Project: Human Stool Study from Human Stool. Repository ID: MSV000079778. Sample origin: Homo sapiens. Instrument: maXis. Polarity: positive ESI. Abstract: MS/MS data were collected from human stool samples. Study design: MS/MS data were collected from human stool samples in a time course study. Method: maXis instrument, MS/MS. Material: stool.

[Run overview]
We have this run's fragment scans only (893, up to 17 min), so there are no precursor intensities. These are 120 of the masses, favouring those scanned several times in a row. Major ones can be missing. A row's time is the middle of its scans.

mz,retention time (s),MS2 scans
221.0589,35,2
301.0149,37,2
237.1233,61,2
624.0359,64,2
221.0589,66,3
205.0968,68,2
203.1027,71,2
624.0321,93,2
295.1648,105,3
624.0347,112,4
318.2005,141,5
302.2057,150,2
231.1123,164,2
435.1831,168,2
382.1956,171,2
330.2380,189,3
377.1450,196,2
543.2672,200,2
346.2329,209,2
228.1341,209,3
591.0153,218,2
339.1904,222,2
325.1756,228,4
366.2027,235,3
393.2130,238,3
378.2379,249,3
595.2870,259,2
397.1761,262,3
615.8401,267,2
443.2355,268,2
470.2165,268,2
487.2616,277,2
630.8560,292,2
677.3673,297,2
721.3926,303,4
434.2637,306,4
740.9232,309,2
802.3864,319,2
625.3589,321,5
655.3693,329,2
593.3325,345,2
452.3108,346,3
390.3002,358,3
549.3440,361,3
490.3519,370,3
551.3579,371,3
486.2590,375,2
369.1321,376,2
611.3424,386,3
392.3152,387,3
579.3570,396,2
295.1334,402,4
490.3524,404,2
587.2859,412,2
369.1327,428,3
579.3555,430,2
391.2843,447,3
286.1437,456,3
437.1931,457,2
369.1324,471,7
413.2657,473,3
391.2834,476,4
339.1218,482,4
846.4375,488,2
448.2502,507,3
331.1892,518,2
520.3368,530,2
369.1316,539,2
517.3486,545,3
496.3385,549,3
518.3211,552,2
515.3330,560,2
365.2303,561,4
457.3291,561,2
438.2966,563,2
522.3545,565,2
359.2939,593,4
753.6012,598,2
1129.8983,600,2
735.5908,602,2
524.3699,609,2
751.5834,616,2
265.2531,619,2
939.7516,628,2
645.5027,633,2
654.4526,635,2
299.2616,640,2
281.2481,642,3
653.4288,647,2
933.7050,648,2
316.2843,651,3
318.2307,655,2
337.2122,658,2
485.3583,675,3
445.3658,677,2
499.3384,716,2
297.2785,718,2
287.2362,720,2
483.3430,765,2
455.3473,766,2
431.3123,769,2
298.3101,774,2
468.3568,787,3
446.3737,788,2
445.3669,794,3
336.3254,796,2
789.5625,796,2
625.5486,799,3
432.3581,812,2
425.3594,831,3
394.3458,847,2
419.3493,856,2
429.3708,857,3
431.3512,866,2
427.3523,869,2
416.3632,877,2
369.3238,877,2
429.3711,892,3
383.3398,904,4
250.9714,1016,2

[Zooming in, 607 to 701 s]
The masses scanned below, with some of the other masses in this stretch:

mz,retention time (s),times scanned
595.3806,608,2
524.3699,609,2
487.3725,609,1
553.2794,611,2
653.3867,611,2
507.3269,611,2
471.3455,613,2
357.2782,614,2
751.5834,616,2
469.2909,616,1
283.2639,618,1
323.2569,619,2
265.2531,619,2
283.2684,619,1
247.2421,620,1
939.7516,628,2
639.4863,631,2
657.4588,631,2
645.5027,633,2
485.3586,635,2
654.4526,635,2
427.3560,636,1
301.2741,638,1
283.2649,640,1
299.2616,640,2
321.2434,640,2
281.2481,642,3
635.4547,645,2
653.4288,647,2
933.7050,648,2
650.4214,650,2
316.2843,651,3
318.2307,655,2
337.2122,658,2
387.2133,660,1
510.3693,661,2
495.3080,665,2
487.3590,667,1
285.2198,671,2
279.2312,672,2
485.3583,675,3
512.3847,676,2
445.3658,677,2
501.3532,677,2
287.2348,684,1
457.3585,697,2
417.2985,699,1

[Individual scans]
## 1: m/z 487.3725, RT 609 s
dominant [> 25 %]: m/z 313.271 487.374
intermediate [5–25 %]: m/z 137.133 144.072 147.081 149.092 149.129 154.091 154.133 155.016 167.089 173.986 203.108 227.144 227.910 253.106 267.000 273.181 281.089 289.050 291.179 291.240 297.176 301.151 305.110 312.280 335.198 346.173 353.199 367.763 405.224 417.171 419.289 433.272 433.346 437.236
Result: Fragments with one fitting formula: 154.133 C8H16N3+, 149.092 C5H13N2O3+, 137.133 C10H17+.

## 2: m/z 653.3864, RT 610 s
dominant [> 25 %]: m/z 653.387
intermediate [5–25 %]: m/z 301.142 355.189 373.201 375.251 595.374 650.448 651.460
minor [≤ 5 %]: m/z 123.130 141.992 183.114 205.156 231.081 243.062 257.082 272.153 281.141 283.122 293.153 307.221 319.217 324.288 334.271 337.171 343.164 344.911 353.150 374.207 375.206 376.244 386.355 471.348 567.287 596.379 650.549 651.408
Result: Likely formula C33H58O11 ([M+Na]+, ion C33H58NaO11+). Another ion of the same compound would help confirm this.
Assigned peaks: 205.156 C12H22NaO+ | 231.081 C17H11O+ | 257.082 C15H13O4+ | 293.153 C20H21O2+ | 373.201 C20H30NaO5+ | 374.207 C20H31NaO5+• | 375.251 C21H36NaO4+ | 386.355 C27H46O+• | 471.348 C30H47O4+ | 653.387 C33H58NaO11+ (precursor)

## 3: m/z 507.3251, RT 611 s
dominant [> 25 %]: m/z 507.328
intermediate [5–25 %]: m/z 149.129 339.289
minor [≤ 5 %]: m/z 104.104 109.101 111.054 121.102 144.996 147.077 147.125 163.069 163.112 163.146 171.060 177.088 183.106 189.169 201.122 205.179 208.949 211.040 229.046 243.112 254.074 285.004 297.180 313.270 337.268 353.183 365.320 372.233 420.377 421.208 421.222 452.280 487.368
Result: Fragments with one fitting formula: 163.112 C11H15O+, 147.125 C5H15N4O+, 147.077 C5H11N2O3+, 121.102 C9H13+, 109.101 C8H13+.

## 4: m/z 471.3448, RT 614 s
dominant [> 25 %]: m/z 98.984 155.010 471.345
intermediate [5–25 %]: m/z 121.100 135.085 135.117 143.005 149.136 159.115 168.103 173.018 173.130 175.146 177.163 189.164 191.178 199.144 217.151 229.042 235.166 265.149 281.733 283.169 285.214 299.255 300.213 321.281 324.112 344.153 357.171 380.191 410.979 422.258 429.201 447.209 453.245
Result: Ion formula C30H47O4+; adduct and structure open.

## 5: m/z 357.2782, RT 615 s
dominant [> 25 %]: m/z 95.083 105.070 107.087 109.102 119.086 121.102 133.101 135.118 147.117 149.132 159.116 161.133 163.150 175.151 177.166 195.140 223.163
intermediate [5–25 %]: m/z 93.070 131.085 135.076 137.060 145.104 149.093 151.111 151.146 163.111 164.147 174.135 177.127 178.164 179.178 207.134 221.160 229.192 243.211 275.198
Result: Ion formula C24H37O2+; adduct and structure open.

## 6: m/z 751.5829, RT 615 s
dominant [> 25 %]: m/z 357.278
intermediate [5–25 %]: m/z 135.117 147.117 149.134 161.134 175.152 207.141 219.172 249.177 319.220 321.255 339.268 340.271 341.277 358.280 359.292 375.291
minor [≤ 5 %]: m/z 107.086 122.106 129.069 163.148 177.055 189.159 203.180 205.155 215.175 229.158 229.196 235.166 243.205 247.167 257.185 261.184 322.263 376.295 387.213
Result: Fragments with one fitting formula: 147.117 C11H15+, 135.117 C10H15+.

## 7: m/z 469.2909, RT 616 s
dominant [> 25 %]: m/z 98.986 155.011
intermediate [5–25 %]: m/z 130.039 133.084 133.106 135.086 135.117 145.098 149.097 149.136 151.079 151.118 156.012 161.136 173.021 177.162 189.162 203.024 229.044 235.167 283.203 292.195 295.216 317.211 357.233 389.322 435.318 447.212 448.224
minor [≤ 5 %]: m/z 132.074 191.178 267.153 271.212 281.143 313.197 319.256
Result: Ion formula probably C27H42NaO5+.
Assigned peaks: 135.117 C10H15+ | 173.021 C8H6NaO3+ | 235.167 C13H24NaO2+ | 283.203 C18H28NaO+ | 313.197 C15H30NaO5+ | 317.211 C20H29O3+

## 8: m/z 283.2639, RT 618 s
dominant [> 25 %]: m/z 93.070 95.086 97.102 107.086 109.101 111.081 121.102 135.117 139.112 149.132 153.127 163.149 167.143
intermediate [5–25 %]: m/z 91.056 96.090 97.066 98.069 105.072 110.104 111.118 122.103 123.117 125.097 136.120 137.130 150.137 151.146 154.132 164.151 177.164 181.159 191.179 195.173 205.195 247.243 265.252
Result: Ion formula C18H35O2+; adduct and structure open. Likely class: Fatty Acyls.
Assigned peaks: 93.070 C7H9+ | 95.086 C7H11+ | 97.066 C6H9O+ | 97.102 C7H13+ | 107.086 C8H11+ | 109.101 C8H13+ | 111.081 C7H11O+ | 111.118 C8H15+ | 121.102 C9H13+ | 123.117 C9H15+ | 125.097 C8H13O+ | 135.117 C10H15+ | 139.112 C9H15O+ | 149.132 C11H17+ | 153.127 C10H17O+ | 167.143 C11H19O+ | 181.159 C12H21O+ | 205.195 C15H25+ | 247.243 C18H31+ loss of 2 H2O | 265.252 C18H33O+ loss of H2O

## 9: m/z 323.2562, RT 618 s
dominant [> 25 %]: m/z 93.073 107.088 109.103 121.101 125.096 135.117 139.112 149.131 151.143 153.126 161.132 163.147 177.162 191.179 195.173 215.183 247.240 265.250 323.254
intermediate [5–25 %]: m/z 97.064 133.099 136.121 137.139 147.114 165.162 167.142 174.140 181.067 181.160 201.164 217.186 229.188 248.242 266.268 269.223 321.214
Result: Fragments with one fitting formula: 161.132 C12H17+, 135.117 C10H15+, 121.101 C9H13+.

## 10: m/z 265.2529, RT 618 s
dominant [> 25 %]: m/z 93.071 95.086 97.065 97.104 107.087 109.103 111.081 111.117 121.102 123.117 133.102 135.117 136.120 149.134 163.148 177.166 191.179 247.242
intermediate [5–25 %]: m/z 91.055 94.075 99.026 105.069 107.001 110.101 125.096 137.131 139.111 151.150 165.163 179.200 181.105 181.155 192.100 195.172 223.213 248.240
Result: Precursor loses H2O to 247.242. Fragments with one fitting formula: 165.163 C12H21+, 163.148 C12H19+, 135.117 C10H15+, 123.117 C9H15+, 121.102 C9H13+, 111.117 C8H15+, 111.081 C7H11O+, 95.086 C7H11+, 93.071 C7H9+.

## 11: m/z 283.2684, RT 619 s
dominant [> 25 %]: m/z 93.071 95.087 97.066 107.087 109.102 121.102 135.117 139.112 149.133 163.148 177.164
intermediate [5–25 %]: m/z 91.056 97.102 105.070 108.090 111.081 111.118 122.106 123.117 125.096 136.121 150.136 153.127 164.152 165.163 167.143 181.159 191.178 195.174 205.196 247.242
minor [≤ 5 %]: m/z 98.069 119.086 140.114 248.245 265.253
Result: Unassigned.

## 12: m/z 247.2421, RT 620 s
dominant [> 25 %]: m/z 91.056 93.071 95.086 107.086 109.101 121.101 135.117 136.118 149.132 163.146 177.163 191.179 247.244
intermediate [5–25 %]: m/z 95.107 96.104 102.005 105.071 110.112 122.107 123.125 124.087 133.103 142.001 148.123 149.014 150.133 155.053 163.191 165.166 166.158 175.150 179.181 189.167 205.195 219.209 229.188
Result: Ion formula C18H31+; adduct and structure open.

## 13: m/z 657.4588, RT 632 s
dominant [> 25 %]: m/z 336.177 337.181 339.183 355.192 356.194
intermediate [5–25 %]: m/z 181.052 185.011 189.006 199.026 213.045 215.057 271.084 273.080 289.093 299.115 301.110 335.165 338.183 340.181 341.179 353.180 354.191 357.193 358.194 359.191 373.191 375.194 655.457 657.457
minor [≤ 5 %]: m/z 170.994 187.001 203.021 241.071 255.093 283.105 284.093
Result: Ranked ion formulas (unconfirmed): C35H66N2O7P+ 0.16.

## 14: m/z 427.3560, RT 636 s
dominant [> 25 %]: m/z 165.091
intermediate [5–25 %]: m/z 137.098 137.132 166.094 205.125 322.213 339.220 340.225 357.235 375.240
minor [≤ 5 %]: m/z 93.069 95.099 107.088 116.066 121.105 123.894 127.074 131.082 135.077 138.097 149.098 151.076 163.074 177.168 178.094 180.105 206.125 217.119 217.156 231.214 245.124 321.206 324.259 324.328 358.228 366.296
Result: Likely formula C29H46O2 ([M+H]+, ion C29H47O2+). Likely class: Prenol lipids.
Assigned peaks: 137.132 C10H17+ | 165.091 C10H13O2+

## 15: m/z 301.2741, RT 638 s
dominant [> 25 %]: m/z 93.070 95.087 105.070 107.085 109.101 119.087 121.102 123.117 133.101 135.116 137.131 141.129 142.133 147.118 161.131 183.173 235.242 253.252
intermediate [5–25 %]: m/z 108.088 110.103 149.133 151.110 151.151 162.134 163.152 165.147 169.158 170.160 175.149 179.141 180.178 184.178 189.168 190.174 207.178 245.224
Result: Ion formula probably C18H37O3+.

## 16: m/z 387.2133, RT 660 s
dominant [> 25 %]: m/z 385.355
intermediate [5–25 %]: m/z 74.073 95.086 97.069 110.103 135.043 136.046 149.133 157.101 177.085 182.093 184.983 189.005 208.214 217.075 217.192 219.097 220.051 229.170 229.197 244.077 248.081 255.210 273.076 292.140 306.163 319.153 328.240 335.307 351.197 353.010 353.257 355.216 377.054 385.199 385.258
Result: Fragments with one fitting formula: 157.101 C12H13+, 149.133 C11H17+, 95.086 C7H11+.

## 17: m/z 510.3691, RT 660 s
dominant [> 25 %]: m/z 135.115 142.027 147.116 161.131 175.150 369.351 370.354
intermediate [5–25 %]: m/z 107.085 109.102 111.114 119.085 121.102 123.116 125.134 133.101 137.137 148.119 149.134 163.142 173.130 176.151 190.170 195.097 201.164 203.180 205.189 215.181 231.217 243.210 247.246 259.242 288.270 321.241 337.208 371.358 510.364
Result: Tentatively CC(C)CCCC(C)C1CCC2C3CC=C4CC(OP(=O)(O)OCCN)CCC4(C)C3CCC12C (C29H52NO4P, [M+H]+). Likely class: Steroids and steroid derivatives.
Candidates for C29H52NO4P [M+H]+, with the chance of each: 0.55 CC(C)CCCC(C)C1CCC2C3CC=C4CC(OP(=O)(O)OCCN)CCC4(C)C3CCC12C | 0.04 CC(C)CCCC(C)C1CCC2C3CC=C4CC(NCCOP(=O)(O)O)CCC4(C)C3CCC12C (in silico) | 0.41 other
Assigned peaks: 107.085 C8H11+ | 109.102 C8H13+ | 119.085 C9H11+ | 121.102 C9H13+ | 123.116 C9H15+ | 133.101 C10H13+ | 142.027 C2H9NO4P+ | 147.116 C11H15+ | 149.134 C11H17+ | 201.164 C15H21+ | 203.180 C15H23+ | 243.210 C18H27+ | 259.242 C19H31+ | 288.270 C20H34N+ | 369.351 C27H45+

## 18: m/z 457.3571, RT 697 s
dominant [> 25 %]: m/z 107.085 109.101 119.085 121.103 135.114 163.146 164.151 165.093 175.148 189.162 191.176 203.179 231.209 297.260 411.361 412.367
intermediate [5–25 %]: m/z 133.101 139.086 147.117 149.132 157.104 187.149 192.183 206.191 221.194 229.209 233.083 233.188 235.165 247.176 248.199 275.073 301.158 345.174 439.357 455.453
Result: Fragments with one fitting formula: 147.117 C11H15+, 133.101 C10H13+, 109.101 C8H13+, 107.085 C8H11+.

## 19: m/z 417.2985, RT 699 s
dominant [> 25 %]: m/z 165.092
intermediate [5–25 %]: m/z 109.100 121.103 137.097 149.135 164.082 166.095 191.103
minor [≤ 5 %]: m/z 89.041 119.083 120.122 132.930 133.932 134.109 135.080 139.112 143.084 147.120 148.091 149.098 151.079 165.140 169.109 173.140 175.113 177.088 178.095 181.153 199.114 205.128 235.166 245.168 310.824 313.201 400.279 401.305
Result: Likely formula C26H40O4 ([M+H]+, ion C26H41O4+).
Assigned peaks: 137.097 C9H13O+ | 165.092 C10H13O2+

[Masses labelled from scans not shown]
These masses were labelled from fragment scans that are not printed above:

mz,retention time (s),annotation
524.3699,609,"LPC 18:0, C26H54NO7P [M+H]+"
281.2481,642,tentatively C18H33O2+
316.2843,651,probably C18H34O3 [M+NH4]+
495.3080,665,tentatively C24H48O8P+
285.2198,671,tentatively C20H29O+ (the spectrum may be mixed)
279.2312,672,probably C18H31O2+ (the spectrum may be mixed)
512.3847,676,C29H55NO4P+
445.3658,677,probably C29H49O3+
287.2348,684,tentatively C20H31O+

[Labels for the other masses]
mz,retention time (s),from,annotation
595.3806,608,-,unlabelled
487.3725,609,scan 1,unlabelled
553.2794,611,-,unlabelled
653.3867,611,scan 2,probably C33H58O11 [M+Na]+
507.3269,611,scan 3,unlabelled
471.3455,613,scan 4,probably C30H47O4+
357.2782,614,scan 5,probably C24H37O2+
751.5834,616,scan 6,unlabelled
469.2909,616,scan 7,tentatively C27H42NaO5+
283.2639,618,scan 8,C18H35O2+
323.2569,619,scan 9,unlabelled
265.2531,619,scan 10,unlabelled
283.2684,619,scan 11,unlabelled
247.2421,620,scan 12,probably C18H31+
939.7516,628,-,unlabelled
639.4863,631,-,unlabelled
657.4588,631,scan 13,unlabelled
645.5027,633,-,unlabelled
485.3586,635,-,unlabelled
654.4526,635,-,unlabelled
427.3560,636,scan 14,probably C29H46O2 [M+H]+
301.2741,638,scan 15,tentatively C18H37O3+
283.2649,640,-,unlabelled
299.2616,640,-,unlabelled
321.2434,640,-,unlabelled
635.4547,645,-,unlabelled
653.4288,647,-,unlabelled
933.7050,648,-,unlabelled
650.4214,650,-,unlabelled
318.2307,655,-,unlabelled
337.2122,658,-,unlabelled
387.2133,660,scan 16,unlabelled
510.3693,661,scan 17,"tentatively CC(C)CCCC(C)C1CCC2C3CC=C4CC(OP(=O)(O)OCCN)CCC4(C)C3CCC12C, C29H52NO4P [M+H]+"
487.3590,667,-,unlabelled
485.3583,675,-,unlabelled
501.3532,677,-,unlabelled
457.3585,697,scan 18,unlabelled
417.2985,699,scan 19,probably C26H40O4 [M+H]+